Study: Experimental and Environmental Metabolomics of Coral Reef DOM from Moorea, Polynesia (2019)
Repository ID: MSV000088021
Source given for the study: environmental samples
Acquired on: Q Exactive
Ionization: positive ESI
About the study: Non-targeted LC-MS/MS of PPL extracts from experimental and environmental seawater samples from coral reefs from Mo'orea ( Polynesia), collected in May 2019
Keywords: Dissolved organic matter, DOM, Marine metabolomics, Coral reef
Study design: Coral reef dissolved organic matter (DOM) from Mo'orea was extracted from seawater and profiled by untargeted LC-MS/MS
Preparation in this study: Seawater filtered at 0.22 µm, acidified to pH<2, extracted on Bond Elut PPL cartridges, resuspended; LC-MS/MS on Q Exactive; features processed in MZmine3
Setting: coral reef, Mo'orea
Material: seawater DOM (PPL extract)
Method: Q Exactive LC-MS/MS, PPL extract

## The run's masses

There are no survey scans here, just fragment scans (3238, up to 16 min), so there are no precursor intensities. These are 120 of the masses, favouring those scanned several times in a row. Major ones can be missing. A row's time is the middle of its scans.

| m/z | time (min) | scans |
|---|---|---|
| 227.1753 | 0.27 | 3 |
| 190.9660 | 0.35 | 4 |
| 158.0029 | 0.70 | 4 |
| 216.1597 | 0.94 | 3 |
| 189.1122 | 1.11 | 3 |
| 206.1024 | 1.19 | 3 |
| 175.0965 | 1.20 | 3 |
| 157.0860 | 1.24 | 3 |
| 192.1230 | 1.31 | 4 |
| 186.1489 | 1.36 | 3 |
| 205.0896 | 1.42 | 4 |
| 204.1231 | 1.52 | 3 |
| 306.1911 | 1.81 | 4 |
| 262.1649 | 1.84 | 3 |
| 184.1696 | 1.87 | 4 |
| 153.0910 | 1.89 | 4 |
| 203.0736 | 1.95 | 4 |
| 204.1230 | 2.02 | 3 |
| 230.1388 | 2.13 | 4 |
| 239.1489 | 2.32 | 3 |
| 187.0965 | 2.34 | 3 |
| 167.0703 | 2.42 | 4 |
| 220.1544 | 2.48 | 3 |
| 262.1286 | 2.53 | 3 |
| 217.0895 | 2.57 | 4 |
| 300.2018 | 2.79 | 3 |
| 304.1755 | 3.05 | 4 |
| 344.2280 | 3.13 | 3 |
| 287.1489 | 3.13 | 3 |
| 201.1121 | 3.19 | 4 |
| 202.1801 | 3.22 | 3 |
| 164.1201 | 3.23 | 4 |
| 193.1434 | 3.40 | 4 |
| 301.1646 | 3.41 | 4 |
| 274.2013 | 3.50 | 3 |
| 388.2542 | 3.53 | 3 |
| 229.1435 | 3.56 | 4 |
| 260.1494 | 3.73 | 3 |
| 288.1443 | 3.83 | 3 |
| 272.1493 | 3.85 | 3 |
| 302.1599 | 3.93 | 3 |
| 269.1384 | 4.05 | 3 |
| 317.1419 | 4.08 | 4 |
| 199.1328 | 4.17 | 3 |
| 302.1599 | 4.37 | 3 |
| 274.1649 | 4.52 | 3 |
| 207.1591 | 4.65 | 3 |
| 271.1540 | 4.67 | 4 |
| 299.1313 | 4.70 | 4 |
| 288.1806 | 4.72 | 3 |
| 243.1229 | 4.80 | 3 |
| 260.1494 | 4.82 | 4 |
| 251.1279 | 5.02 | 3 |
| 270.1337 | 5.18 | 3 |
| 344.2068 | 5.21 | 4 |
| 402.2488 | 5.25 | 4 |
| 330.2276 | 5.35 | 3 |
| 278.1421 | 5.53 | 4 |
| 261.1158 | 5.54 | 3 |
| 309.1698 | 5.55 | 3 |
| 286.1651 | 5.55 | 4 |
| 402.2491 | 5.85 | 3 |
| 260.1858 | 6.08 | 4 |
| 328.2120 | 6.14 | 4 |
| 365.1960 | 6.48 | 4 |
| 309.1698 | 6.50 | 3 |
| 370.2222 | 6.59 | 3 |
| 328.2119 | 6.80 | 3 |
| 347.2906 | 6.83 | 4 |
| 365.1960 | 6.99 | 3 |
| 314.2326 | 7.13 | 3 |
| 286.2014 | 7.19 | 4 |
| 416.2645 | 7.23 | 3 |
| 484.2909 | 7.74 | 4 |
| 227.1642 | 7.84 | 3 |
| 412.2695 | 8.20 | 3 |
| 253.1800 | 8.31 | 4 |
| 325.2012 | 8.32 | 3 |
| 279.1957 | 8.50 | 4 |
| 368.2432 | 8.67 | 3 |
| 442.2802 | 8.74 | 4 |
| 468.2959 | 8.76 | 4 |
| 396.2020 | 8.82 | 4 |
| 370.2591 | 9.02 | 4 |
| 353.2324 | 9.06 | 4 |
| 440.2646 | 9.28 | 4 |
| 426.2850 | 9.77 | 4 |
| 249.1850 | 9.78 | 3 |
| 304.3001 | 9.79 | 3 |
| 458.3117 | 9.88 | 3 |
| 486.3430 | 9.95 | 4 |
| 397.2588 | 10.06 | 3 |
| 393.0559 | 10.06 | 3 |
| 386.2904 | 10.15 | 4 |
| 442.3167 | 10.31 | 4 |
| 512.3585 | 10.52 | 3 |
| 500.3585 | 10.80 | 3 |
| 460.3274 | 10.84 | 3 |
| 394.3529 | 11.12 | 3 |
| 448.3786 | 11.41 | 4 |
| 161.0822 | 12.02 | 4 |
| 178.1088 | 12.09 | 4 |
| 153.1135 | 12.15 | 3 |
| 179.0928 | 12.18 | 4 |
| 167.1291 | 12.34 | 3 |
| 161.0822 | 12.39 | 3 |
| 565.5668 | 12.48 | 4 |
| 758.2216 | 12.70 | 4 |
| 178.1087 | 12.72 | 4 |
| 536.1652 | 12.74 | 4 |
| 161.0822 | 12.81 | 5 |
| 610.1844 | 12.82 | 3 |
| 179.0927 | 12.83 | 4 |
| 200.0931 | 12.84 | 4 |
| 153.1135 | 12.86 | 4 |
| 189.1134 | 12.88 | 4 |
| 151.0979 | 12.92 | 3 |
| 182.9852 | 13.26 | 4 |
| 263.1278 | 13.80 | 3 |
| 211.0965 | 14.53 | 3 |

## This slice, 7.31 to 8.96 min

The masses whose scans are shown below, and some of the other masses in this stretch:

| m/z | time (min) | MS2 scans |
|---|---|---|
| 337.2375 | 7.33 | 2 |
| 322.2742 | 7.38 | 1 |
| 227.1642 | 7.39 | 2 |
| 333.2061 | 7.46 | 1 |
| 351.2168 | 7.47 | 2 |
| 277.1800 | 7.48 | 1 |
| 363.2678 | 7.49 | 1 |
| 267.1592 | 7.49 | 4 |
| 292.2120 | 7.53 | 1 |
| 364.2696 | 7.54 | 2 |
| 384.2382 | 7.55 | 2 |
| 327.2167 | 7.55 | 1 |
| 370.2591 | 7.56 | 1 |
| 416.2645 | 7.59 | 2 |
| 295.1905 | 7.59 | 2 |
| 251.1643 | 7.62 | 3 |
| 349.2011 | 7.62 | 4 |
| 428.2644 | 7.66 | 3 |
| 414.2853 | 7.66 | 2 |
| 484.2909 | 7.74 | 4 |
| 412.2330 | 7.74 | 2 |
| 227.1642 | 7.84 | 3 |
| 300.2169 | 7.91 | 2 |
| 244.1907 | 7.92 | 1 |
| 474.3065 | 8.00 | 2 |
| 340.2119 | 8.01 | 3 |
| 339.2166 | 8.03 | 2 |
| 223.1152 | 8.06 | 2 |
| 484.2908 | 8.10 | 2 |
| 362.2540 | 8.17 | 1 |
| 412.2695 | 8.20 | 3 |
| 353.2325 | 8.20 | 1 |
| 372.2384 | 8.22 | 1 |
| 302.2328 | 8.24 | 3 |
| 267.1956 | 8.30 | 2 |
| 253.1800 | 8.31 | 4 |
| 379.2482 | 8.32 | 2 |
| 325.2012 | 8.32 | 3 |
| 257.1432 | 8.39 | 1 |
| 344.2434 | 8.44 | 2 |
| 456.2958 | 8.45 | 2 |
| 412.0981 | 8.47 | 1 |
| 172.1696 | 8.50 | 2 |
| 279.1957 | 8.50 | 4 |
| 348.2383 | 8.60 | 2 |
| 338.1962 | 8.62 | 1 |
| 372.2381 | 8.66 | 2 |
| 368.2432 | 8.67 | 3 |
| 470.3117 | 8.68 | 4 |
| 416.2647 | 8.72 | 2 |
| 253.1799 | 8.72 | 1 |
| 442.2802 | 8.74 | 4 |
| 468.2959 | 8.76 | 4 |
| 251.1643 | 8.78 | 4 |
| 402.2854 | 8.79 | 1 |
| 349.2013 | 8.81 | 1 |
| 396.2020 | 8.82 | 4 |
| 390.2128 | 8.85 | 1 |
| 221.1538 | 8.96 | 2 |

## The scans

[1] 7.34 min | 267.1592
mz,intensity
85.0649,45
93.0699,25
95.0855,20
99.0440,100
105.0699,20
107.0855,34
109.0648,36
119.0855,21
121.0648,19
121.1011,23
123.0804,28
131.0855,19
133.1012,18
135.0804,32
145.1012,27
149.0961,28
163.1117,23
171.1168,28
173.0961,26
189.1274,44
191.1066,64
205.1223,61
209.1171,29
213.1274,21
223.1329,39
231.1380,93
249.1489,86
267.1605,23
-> Ion formula C15H23O4+; adduct and structure open. Confidence 1.00.
Peak formulas, by exact mass: 267.1605 = precursor; 249.1489 = C15H21O3+ loss of H2O; 231.1380 = C15H19O2+ loss of 2 H2O; 223.1329 = C13H19O3+ loss of C2H4O; 213.1274 = C15H17O+ loss of 3 H2O; 209.1171 = C12H17O3+ loss of C3H6O; 205.1223 = C13H17O2+ loss of C2H6O2; 191.1066 = C12H15O2+ loss of C3H8O2; 189.1274 = C13H17O+ loss of C2H6O3; 173.0961 = C12H13O+; 171.1168 = C13H15+; 163.1117 = C11H15O+ loss of C4H8O3; 119.0855 = C9H11+ loss of C6H12O4; 109.0648 = C7H9O+ loss of C8H14O3; 107.0855 = C8H11+ loss of C7H12O4; 105.0699 = C8H9+ loss of C7H14O4; 99.0440 = C5H7O2+ loss of C10H16O2; 95.0855 = C7H11+ loss of C8H12O4; 93.0699 = C7H9+ loss of C8H14O4; 85.0649 = C5H9O+ loss of C10H14O3

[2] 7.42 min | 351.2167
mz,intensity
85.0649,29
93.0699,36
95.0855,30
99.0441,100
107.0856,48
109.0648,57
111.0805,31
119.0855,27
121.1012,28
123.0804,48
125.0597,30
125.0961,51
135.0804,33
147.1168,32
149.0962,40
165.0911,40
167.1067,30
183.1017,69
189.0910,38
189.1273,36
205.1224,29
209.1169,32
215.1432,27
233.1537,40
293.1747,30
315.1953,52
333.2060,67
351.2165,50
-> Ion formula C20H31O5+; adduct and structure open. Confidence 1.00.
Peak formulas, by exact mass: 351.2165 = precursor; 333.2060 = C20H29O4+ loss of H2O; 315.1953 = C20H27O3+ loss of 2 H2O; 293.1747 = C17H25O4+ loss of C3H6O; 233.1537 = C15H21O2+ loss of C5H10O3; 215.1432 = C15H19O+ loss of C5H12O4; 209.1169 = C12H17O3+ loss of C8H14O2; 205.1224 = C13H17O2+ loss of C7H14O3; 189.1273 = C13H17O+ loss of C7H14O4; 189.0910 = C12H13O2+ loss of C8H18O3; 183.1017 = C10H15O3+ loss of C10H16O2; 119.0855 = C9H11+; 111.0805 = C7H11O+; 109.0648 = C7H9O+; 107.0856 = C8H11+; 99.0441 = C5H7O2+; 95.0855 = C7H11+; 93.0699 = C7H9+; 85.0649 = C5H9O+

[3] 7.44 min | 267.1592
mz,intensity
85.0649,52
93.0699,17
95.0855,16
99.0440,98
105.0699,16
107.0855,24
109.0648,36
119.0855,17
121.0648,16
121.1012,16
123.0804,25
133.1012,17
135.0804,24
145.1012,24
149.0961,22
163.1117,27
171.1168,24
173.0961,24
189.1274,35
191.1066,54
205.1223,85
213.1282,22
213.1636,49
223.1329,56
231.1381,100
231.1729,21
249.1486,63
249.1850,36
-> Ion formula C15H23O4+; adduct and structure open. Confidence 1.00.
Peak formulas, by exact mass: 249.1486 = C15H21O3+ loss of H2O; 231.1381 = C15H19O2+ loss of 2 H2O; 223.1329 = C13H19O3+ loss of C2H4O; 213.1282 = C15H17O+ loss of 3 H2O; 205.1223 = C13H17O2+ loss of C2H6O2; 191.1066 = C12H15O2+ loss of C3H8O2; 189.1274 = C13H17O+ loss of C2H6O3; 173.0961 = C12H13O+; 171.1168 = C13H15+; 163.1117 = C11H15O+ loss of C4H8O3; 119.0855 = C9H11+ loss of C6H12O4; 109.0648 = C7H9O+ loss of C8H14O3; 107.0855 = C8H11+ loss of C7H12O4; 105.0699 = C8H9+ loss of C7H14O4; 99.0440 = C5H7O2+ loss of C10H16O2; 95.0855 = C7H11+ loss of C8H12O4; 93.0699 = C7H9+ loss of C8H14O4; 85.0649 = C5H9O+ loss of C10H14O3

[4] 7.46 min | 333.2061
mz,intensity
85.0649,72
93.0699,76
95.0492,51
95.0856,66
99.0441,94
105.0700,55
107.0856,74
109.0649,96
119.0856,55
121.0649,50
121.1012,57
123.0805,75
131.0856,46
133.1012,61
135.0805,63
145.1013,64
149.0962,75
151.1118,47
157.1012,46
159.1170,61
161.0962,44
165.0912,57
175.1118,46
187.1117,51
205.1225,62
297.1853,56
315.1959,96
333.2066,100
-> Ion formula C20H29O4+; adduct and structure open. Confidence 1.00.
Peak formulas, by exact mass: 333.2066 = precursor; 315.1959 = C20H27O3+ loss of H2O; 297.1853 = C20H25O2+ loss of 2 H2O; 205.1225 = C13H17O2+ loss of C7H12O2; 187.1117 = C13H15O+ loss of C7H14O3; 175.1118 = C12H15O+ loss of C8H14O3; 161.0962 = C11H13O+ loss of C9H16O3; 159.1170 = C12H15+ loss of C8H14O4; 157.1012 = C12H13+ loss of C8H16O4; 119.0856 = C9H11+; 109.0649 = C7H9O+; 107.0856 = C8H11+; 105.0700 = C8H9+; 99.0441 = C5H7O2+; 95.0856 = C7H11+; 95.0492 = C6H7O+; 93.0699 = C7H9+; 85.0649 = C5H9O+

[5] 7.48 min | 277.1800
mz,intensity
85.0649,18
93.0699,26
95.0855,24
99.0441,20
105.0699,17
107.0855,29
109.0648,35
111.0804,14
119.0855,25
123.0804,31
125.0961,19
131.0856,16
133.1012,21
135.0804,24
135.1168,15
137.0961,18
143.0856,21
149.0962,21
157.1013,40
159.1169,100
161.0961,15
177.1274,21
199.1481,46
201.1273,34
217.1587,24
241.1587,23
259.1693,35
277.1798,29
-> Ion formula C17H25O3+; adduct and structure open. Confidence 1.00.
Peak formulas, by exact mass: 277.1798 = precursor; 259.1693 = C17H23O2+ loss of H2O; 241.1587 = C17H21O+ loss of 2 H2O; 217.1587 = C15H21O+ loss of C2H4O2; 201.1273 = C14H17O+ loss of C3H8O2; 199.1481 = C15H19+ loss of C2H6O3; 177.1274 = C12H17O+ loss of C5H8O2; 161.0961 = C11H13O+ loss of C6H12O2; 159.1169 = C12H15+ loss of C5H10O3; 157.1013 = C12H13+ loss of C5H12O3; 143.0856 = C11H11+ loss of C6H14O3; 135.1168 = C10H15+ loss of C7H10O3; 119.0855 = C9H11+ loss of C8H14O3; 111.0804 = C7H11O+ loss of C10H14O2; 109.0648 = C7H9O+ loss of C10H16O2; 107.0855 = C8H11+ loss of C9H14O3; 105.0699 = C8H9+ loss of C9H16O3; 99.0441 = C5H7O2+ loss of C12H18O; 95.0855 = C7H11+ loss of C10H14O3; 93.0699 = C7H9+ loss of C10H16O3; 85.0649 = C5H9O+ loss of C12H16O2

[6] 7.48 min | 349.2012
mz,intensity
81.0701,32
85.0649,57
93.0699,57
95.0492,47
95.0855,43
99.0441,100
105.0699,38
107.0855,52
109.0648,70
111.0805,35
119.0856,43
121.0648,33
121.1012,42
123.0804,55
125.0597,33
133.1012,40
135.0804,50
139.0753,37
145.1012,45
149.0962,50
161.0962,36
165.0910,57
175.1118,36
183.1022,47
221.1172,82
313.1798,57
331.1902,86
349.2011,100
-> Ion formula C20H29O5+; adduct and structure open. Confidence 0.99.
Peak formulas, by exact mass: 349.2011 = precursor; 331.1902 = C20H27O4+ loss of H2O; 313.1798 = C20H25O3+ loss of 2 H2O; 221.1172 = C13H17O3+ loss of C7H12O2; 183.1022 = C10H15O3+ loss of C10H14O2; 175.1118 = C12H15O+ loss of C8H14O4; 161.0962 = C11H13O+ loss of C9H16O4; 139.0753 = C8H11O2+; 119.0856 = C9H11+; 111.0805 = C7H11O+; 109.0648 = C7H9O+; 107.0855 = C8H11+; 105.0699 = C8H9+; 99.0441 = C5H7O2+; 95.0855 = C7H11+; 95.0492 = C6H7O+; 93.0699 = C7H9+; 85.0649 = C5H9O+; 81.0701 = C6H9+

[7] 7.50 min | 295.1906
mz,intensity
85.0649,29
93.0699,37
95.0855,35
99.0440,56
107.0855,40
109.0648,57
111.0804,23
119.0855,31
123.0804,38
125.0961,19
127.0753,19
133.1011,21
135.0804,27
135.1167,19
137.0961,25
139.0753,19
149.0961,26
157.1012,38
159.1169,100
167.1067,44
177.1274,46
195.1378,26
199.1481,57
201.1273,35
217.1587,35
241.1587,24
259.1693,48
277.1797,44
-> Ion formula C17H27O4+; adduct and structure open. Confidence 1.00.
Peak formulas, by exact mass: 277.1797 = C17H25O3+ loss of H2O; 259.1693 = C17H23O2+ loss of 2 H2O; 241.1587 = C17H21O+ loss of 3 H2O; 217.1587 = C15H21O+ loss of C2H6O3; 201.1273 = C14H17O+; 199.1481 = C15H19+; 195.1378 = C12H19O2+ loss of C5H8O2; 177.1274 = C12H17O+ loss of C5H10O3; 159.1169 = C12H15+ loss of C5H12O4; 157.1012 = C12H13+; 139.0753 = C8H11O2+ loss of C9H16O2; 135.1167 = C10H15+ loss of C7H12O4; 119.0855 = C9H11+ loss of C8H16O4; 111.0804 = C7H11O+ loss of C10H16O3; 109.0648 = C7H9O+ loss of C10H18O3; 107.0855 = C8H11+ loss of C9H16O4; 99.0440 = C5H7O2+ loss of C12H20O2; 95.0855 = C7H11+; 93.0699 = C7H9+; 85.0649 = C5H9O+

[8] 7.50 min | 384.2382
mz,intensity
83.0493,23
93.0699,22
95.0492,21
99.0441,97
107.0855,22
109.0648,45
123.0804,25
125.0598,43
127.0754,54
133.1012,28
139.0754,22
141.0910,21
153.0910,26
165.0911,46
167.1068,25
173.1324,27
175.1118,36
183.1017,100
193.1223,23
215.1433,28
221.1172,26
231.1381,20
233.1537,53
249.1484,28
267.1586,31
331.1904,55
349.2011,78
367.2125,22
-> Likely formula C20H30O6 ([M+NH4]+, ion C20H34NO6+). Confidence 0.98.
Peak formulas, by exact mass: 367.2125 = C20H31O6+ loss of NH3; 349.2011 = C20H29O5+ loss of H2O + NH3; 331.1904 = C20H27O4+ loss of 2 H2O + NH3; 267.1586 = C15H23O4+ loss of C5H11NO2; 249.1484 = C15H21O3+ loss of C5H13NO3; 233.1537 = C15H21O2+ loss of C5H13NO4; 221.1172 = C13H17O3+ loss of C7H17NO3; 193.1223 = C12H17O2+ loss of C8H17NO4; 183.1017 = C10H15O3+; 175.1118 = C12H15O+; 173.1324 = C13H17+; 141.0910 = C8H13O2+; 139.0754 = C8H11O2+; 109.0648 = C7H9O+; 107.0855 = C8H11+; 99.0441 = C5H7O2+; 95.0492 = C6H7O+; 93.0699 = C7H9+; 83.0493 = C5H7O+

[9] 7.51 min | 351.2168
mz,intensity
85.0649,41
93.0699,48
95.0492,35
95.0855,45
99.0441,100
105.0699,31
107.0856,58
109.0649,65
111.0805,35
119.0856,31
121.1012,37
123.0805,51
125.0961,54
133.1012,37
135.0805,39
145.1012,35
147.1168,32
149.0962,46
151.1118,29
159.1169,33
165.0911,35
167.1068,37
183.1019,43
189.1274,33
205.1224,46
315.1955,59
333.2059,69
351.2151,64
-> Ion formula C20H31O5+; adduct and structure open. Confidence 1.00.
Peak formulas, by exact mass: 351.2151 = precursor; 333.2059 = C20H29O4+ loss of H2O; 315.1955 = C20H27O3+ loss of 2 H2O; 205.1224 = C13H17O2+ loss of C7H14O3; 189.1274 = C13H17O+ loss of C7H14O4; 183.1019 = C10H15O3+ loss of C10H16O2; 159.1169 = C12H15+ loss of C8H16O5; 119.0856 = C9H11+; 111.0805 = C7H11O+; 109.0649 = C7H9O+; 107.0856 = C8H11+; 105.0699 = C8H9+; 99.0441 = C5H7O2+; 95.0855 = C7H11+; 95.0492 = C6H7O+; 93.0699 = C7H9+; 85.0649 = C5H9O+

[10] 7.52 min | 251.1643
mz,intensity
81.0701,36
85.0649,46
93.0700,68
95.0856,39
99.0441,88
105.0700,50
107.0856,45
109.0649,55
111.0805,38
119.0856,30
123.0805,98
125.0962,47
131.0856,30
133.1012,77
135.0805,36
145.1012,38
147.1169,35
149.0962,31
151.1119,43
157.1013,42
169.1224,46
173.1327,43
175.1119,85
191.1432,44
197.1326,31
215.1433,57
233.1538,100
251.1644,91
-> Ion formula C15H23O3+; adduct and structure open. Confidence 1.00.
Peak formulas, by exact mass: 251.1644 = precursor; 233.1538 = C15H21O2+ loss of H2O; 215.1433 = C15H19O+ loss of 2 H2O; 197.1326 = C15H17+ loss of 3 H2O; 191.1432 = C13H19O+ loss of C2H4O2; 175.1119 = C12H15O+ loss of C3H8O2; 173.1327 = C13H17+ loss of C2H6O3; 169.1224 = C10H17O2+ loss of C5H6O; 157.1013 = C12H13+; 119.0856 = C9H11+ loss of C6H12O3; 111.0805 = C7H11O+ loss of C8H12O2; 109.0649 = C7H9O+ loss of C8H14O2; 107.0856 = C8H11+ loss of C7H12O3; 105.0700 = C8H9+ loss of C7H14O3; 99.0441 = C5H7O2+ loss of C10H16O; 95.0856 = C7H11+ loss of C8H12O3; 93.0700 = C7H9+ loss of C8H14O3; 85.0649 = C5H9O+ loss of C10H14O2; 81.0701 = C6H9+ loss of C9H14O3

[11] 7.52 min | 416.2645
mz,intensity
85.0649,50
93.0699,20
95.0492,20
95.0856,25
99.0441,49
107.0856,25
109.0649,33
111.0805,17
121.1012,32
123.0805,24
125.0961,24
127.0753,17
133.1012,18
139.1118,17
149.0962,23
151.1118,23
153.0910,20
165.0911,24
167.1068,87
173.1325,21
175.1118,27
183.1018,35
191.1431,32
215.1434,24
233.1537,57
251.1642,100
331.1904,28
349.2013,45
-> Likely formula C21H34O7 ([M+NH4]+, ion C21H38NO7+). Confidence 0.95.
Peak formulas, by exact mass: 349.2013 = C20H29O5+; 331.1904 = C20H27O4+; 251.1642 = C15H23O3+ loss of C6H15NO4; 215.1434 = C15H19O+; 191.1431 = C13H19O+; 183.1018 = C10H15O3+; 175.1118 = C12H15O+; 173.1325 = C13H17+; 139.1118 = C9H15O+; 111.0805 = C7H11O+; 109.0649 = C7H9O+; 107.0856 = C8H11+; 99.0441 = C5H7O2+; 95.0856 = C7H11+; 95.0492 = C6H7O+; 93.0699 = C7H9+; 85.0649 = C5H9O+

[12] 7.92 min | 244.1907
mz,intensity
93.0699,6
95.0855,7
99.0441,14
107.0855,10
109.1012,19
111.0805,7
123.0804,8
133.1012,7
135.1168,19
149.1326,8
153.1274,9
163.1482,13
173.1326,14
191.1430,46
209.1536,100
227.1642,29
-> Level 3: related to the [M+NH4]+ ion of 3-(5,6-dihydroxyheptyl)-4-methyl-2H-furan-5-one, CC1=C(CCCCC(O)C(C)O)COC1=O, with +CH2 -O (-1.9793 Da). Ion C13H26NO3+, neutral C13H22O3. Treat the relationship as a lead only.
Peak formulas, by exact mass: 227.1642 = C13H23O3+ loss of NH3; 209.1536 = C13H21O2+ loss of H2O + NH3; 191.1430 = C13H19O+ loss of 2 H2O + NH3; 173.1326 = C13H17+; 163.1482 = C12H19+; 149.1326 = C11H17+; 135.1168 = C10H15+; 111.0805 = C7H11O+ loss of C6H15NO2; 109.1012 = C8H13+ loss of C5H13NO3; 107.0855 = C8H11+; 95.0855 = C7H11+ loss of C6H15NO3; 93.0699 = C7H9+

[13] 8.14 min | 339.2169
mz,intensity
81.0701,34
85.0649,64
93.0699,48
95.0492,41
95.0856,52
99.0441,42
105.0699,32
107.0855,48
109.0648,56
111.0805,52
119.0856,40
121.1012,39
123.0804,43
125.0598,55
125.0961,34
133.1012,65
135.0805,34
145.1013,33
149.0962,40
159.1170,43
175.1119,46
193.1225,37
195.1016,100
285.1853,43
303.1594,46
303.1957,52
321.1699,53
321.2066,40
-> Ion formula C19H31O5+; adduct and structure open. Confidence 0.99.
Peak formulas, by exact mass: 321.2066 = C19H29O4+ loss of H2O; 303.1957 = C19H27O3+ loss of 2 H2O; 285.1853 = C19H25O2+ loss of 3 H2O; 195.1016 = C11H15O3+ loss of C8H16O2; 193.1225 = C12H17O2+ loss of C7H14O3; 175.1119 = C12H15O+ loss of C7H16O4; 159.1170 = C12H15+ loss of C7H16O5; 119.0856 = C9H11+; 111.0805 = C7H11O+; 109.0648 = C7H9O+; 107.0855 = C8H11+; 105.0699 = C8H9+; 99.0441 = C5H7O2+; 95.0856 = C7H11+; 95.0492 = C6H7O+; 93.0699 = C7H9+; 85.0649 = C5H9O+; 81.0701 = C6H9+

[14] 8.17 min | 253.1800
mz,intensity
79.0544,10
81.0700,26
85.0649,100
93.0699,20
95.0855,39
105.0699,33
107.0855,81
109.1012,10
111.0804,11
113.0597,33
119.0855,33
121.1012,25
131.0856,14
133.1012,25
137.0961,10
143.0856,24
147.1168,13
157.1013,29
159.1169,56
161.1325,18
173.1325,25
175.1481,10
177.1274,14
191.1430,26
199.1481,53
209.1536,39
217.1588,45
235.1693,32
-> Ion formula C15H25O3+; adduct and structure open. Confidence 1.00.
Peak formulas, by exact mass: 235.1693 = C15H23O2+ loss of H2O; 217.1588 = C15H21O+ loss of 2 H2O; 209.1536 = C13H21O2+ loss of C2H4O; 199.1481 = C15H19+ loss of 3 H2O; 191.1430 = C13H19O+ loss of C2H6O2; 177.1274 = C12H17O+ loss of C3H8O2; 175.1481 = C13H19+ loss of C2H6O3; 173.1325 = C13H17+; 161.1325 = C12H17+ loss of C3H8O3; 159.1169 = C12H15+; 157.1013 = C12H13+; 119.0855 = C9H11+ loss of C6H14O3; 113.0597 = C6H9O2+ loss of C9H16O; 111.0804 = C7H11O+ loss of C8H14O2; 109.1012 = C8H13+ loss of C7H12O3; 107.0855 = C8H11+ loss of C7H14O3; 105.0699 = C8H9+ loss of C7H16O3; 95.0855 = C7H11+ loss of C8H14O3; 93.0699 = C7H9+ loss of C8H16O3; 85.0649 = C5H9O+ loss of C10H16O2; 81.0700 = C6H9+ loss of C9H16O3; 79.0544 = C6H7+ loss of C9H18O3

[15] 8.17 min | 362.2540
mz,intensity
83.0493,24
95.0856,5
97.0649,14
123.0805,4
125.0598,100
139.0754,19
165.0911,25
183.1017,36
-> Likely formula C18H32O6 ([M+NH4]+, ion C18H36NO6+). Confidence 0.90.
Peak formulas, by exact mass: 183.1017 = C10H15O3+; 139.0754 = C8H11O2+; 97.0649 = C6H9O+; 95.0856 = C7H11+; 83.0493 = C5H7O+

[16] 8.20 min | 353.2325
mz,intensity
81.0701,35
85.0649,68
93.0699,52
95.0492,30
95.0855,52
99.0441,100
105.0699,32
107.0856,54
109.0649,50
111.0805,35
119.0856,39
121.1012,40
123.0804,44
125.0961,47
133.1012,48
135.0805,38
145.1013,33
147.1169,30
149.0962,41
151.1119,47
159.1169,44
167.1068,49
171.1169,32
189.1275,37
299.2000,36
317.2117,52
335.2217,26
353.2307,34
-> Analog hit: FA 18:2;O3 | [M+H-H2O]+ | delta +42.0106 | +C2H2O. Ion formula C20H33O5+. The scaffold is a hypothesis.
Peak formulas, by exact mass: 353.2307 = precursor; 335.2217 = C20H31O4+ loss of H2O; 317.2117 = C20H29O3+ loss of 2 H2O; 299.2000 = C20H27O2+ loss of 3 H2O; 189.1275 = C13H17O+ loss of C7H16O4; 171.1169 = C13H15+; 159.1169 = C12H15+ loss of C8H18O5; 119.0856 = C9H11+; 111.0805 = C7H11O+; 109.0649 = C7H9O+; 107.0856 = C8H11+; 105.0699 = C8H9+; 95.0855 = C7H11+; 95.0492 = C6H7O+; 93.0699 = C7H9+; 81.0701 = C6H9+

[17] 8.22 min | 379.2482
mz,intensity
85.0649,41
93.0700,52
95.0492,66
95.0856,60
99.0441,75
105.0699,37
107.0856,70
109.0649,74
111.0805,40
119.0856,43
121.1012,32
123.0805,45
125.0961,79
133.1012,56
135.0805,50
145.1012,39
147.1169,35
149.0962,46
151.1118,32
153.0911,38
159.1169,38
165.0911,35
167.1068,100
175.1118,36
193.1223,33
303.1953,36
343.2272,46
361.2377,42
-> Ion formula C22H35O5+; adduct and structure open. Confidence 1.00.
Peak formulas, by exact mass: 361.2377 = C22H33O4+ loss of H2O; 343.2272 = C22H31O3+ loss of 2 H2O; 303.1953 = C19H27O3+ loss of C3H8O2; 193.1223 = C12H17O2+ loss of C10H18O3; 175.1118 = C12H15O+; 159.1169 = C12H15+; 119.0856 = C9H11+; 111.0805 = C7H11O+; 109.0649 = C7H9O+; 107.0856 = C8H11+; 105.0699 = C8H9+; 99.0441 = C5H7O2+; 95.0856 = C7H11+; 95.0492 = C6H7O+; 93.0700 = C7H9+; 85.0649 = C5H9O+

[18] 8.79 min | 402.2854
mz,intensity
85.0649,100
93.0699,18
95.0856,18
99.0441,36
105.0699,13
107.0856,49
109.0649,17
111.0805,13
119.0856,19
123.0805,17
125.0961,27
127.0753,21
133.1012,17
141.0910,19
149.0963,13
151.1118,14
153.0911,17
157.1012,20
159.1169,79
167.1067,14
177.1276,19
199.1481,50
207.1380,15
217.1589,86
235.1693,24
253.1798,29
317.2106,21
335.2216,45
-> Likely formula C21H36O6 ([M+NH4]+, ion C21H40NO6+). Confidence 0.84.
Peak formulas, by exact mass: 335.2216 = C20H31O4+; 317.2106 = C20H29O3+; 253.1798 = C15H25O3+ loss of C6H15NO3; 217.1589 = C15H21O+; 207.1380 = C13H19O2+; 199.1481 = C15H19+; 177.1276 = C12H17O+; 159.1169 = C12H15+; 157.1012 = C12H13+; 141.0910 = C8H13O2+; 119.0856 = C9H11+; 111.0805 = C7H11O+; 109.0649 = C7H9O+; 107.0856 = C8H11+; 105.0699 = C8H9+; 99.0441 = C5H7O2+; 95.0856 = C7H11+; 93.0699 = C7H9+; 85.0649 = C5H9O+

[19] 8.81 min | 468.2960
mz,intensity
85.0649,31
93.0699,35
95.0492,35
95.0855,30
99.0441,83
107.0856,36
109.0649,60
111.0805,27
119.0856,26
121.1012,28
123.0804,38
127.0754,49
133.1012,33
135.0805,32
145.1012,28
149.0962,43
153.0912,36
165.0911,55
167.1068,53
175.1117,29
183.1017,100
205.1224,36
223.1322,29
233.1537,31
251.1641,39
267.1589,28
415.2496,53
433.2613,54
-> Likely formula C25H38O7 ([M+NH4]+, ion C25H42NO7+). Confidence 0.87.
Peak formulas, by exact mass: 267.1589 = C15H23O4+; 251.1641 = C15H23O3+; 233.1537 = C15H21O2+; 223.1322 = C13H19O3+; 205.1224 = C13H17O2+; 183.1017 = C10H15O3+; 175.1117 = C12H15O+; 119.0856 = C9H11+; 111.0805 = C7H11O+; 109.0649 = C7H9O+; 107.0856 = C8H11+; 99.0441 = C5H7O2+; 95.0855 = C7H11+; 95.0492 = C6H7O+; 93.0699 = C7H9+; 85.0649 = C5H9O+

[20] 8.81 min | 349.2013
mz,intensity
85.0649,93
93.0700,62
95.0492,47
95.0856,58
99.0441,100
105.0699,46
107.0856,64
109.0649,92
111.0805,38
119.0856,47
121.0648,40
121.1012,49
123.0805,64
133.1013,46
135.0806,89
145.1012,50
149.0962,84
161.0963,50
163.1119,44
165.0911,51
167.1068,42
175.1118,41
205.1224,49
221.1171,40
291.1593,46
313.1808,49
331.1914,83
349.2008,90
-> Ion formula C20H29O5+; adduct and structure open. This scan alone may not settle the call. Confidence 0.97.
Peak formulas, by exact mass: 349.2008 = precursor; 331.1914 = C20H27O4+ loss of H2O; 313.1808 = C20H25O3+ loss of 2 H2O; 291.1593 = C17H23O4+ loss of C3H6O; 221.1171 = C13H17O3+ loss of C7H12O2; 205.1224 = C13H17O2+ loss of C7H12O3; 175.1118 = C12H15O+ loss of C8H14O4; 163.1119 = C11H15O+ loss of C9H14O4; 161.0963 = C11H13O+ loss of C9H16O4; 119.0856 = C9H11+; 111.0805 = C7H11O+; 109.0649 = C7H9O+; 107.0856 = C8H11+; 105.0699 = C8H9+; 99.0441 = C5H7O2+; 95.0856 = C7H11+; 95.0492 = C6H7O+; 93.0700 = C7H9+; 85.0649 = C5H9O+

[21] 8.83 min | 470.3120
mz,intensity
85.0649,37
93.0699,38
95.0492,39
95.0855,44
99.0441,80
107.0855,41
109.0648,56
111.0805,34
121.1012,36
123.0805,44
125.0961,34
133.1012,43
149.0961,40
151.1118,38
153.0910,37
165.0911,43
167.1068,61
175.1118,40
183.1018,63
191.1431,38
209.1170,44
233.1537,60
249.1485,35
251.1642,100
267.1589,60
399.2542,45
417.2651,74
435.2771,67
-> Likely formula C25H40O7 ([M+NH4]+, ion C25H44NO7+). Confidence 0.89.
Peak formulas, by exact mass: 399.2542 = C25H35O4+; 267.1589 = C15H23O4+; 251.1642 = C15H23O3+; 249.1485 = C15H21O3+; 233.1537 = C15H21O2+; 209.1170 = C12H17O3+; 191.1431 = C13H19O+; 183.1018 = C10H15O3+; 175.1118 = C12H15O+; 111.0805 = C7H11O+; 109.0648 = C7H9O+; 107.0855 = C8H11+; 99.0441 = C5H7O2+; 95.0855 = C7H11+; 95.0492 = C6H7O+; 93.0699 = C7H9+; 85.0649 = C5H9O+

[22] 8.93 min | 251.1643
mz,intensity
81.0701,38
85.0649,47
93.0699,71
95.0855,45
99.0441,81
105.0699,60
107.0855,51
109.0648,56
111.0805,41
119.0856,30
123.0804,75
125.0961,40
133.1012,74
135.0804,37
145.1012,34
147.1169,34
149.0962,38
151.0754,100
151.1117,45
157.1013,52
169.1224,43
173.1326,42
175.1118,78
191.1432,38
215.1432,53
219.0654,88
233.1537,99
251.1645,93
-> Likely formula C15H22O3 ([M+H]+, ion C15H23O3+). Confidence 0.84.
Peak formulas, by exact mass: 251.1645 = precursor; 233.1537 = C15H21O2+ loss of H2O; 215.1432 = C15H19O+ loss of 2 H2O; 191.1432 = C13H19O+ loss of C2H4O2; 175.1118 = C12H15O+ loss of C3H8O2; 173.1326 = C13H17+ loss of C2H6O3; 169.1224 = C10H17O2+ loss of C5H6O; 157.1013 = C12H13+; 151.0754 = C9H11O2+ loss of C6H12O; 119.0856 = C9H11+ loss of C6H12O3; 111.0805 = C7H11O+ loss of C8H12O2; 109.0648 = C7H9O+ loss of C8H14O2; 107.0855 = C8H11+ loss of C7H12O3; 105.0699 = C8H9+ loss of C7H14O3; 99.0441 = C5H7O2+ loss of C10H16O; 95.0855 = C7H11+ loss of C8H12O3; 93.0699 = C7H9+ loss of C8H14O3; 85.0649 = C5H9O+ loss of C10H14O2; 81.0701 = C6H9+ loss of C9H14O3

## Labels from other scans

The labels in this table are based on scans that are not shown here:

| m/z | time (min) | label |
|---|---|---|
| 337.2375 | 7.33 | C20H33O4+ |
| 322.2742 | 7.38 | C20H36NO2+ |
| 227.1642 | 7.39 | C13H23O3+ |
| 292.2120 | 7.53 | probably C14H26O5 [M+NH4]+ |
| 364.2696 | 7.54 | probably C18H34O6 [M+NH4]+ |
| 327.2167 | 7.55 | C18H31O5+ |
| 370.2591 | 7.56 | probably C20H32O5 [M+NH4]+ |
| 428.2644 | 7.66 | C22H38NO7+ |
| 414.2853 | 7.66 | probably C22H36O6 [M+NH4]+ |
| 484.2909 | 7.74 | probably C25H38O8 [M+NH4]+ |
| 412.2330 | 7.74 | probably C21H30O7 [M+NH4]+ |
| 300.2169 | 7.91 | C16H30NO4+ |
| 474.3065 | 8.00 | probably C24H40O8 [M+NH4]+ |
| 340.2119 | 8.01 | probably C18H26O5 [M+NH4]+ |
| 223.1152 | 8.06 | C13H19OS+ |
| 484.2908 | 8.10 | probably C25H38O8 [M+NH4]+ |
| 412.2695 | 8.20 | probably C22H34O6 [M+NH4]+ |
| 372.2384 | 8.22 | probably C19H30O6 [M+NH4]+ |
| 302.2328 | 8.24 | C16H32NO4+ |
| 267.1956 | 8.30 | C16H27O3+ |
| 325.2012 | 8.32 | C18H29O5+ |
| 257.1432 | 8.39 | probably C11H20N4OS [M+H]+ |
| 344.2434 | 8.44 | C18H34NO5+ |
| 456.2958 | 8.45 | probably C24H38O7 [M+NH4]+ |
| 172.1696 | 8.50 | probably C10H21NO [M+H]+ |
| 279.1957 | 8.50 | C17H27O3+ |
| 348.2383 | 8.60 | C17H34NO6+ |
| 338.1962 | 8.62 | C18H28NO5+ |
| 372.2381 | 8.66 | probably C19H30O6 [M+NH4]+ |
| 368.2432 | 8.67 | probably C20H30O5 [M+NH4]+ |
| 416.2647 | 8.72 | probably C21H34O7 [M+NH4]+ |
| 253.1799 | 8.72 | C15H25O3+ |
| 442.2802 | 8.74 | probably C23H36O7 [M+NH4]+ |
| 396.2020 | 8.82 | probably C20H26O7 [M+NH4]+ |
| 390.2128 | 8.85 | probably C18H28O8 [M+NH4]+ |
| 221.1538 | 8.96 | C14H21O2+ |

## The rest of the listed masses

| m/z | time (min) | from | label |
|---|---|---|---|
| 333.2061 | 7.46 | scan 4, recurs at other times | C20H29O4+ (perhaps background, or a peak's tail) |
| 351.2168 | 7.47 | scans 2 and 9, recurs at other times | C20H31O5+ (perhaps background, or a peak's tail) |
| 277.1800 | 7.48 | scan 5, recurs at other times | C17H25O3+ (perhaps background, or a peak's tail) |
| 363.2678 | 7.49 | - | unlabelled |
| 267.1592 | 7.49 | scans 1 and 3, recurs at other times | C15H23O4+ (perhaps background, or a peak's tail) |
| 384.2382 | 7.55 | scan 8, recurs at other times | probably C20H30O6 [M+NH4]+ (perhaps background, or a peak's tail) |
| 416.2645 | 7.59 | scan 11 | probably C21H34O7 [M+NH4]+ |
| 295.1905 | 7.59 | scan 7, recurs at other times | C17H27O4+ (perhaps background, or a peak's tail) |
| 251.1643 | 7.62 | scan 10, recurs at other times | C15H23O3+ (perhaps background, or a peak's tail) |
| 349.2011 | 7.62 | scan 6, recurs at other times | C20H29O5+ (perhaps background, or a peak's tail) |
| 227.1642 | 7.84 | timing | probably [M+H]+ of the molecule that gives 244.1907 (C13H22O3) |
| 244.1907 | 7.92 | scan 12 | probably C13H22O3 [M+NH4]+ |
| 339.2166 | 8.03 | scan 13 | C19H31O5+ |
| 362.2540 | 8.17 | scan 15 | probably C18H32O6 [M+NH4]+ |
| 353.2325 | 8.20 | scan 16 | C20H33O5+ |
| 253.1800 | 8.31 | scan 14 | C15H25O3+ |
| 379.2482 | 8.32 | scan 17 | C22H35O5+ |
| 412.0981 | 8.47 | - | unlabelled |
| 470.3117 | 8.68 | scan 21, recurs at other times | probably C25H40O7 [M+NH4]+ (perhaps background, or a peak's tail) |
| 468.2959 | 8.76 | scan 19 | probably C25H38O7 [M+NH4]+ |
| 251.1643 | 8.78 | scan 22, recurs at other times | probably C15H22O3 [M+H]+ (perhaps background, or a peak's tail) |
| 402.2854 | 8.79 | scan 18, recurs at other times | probably C21H36O6 [M+NH4]+ (perhaps background, or a peak's tail) |
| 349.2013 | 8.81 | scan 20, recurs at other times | probably C20H29O5+ (perhaps background, or a peak's tail) |

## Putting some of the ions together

- At 7.92 min, 2 masses probably come from one molecule, C13H22O3: 244.1907 [M+NH4]+ and 227.1642 [M+H]+.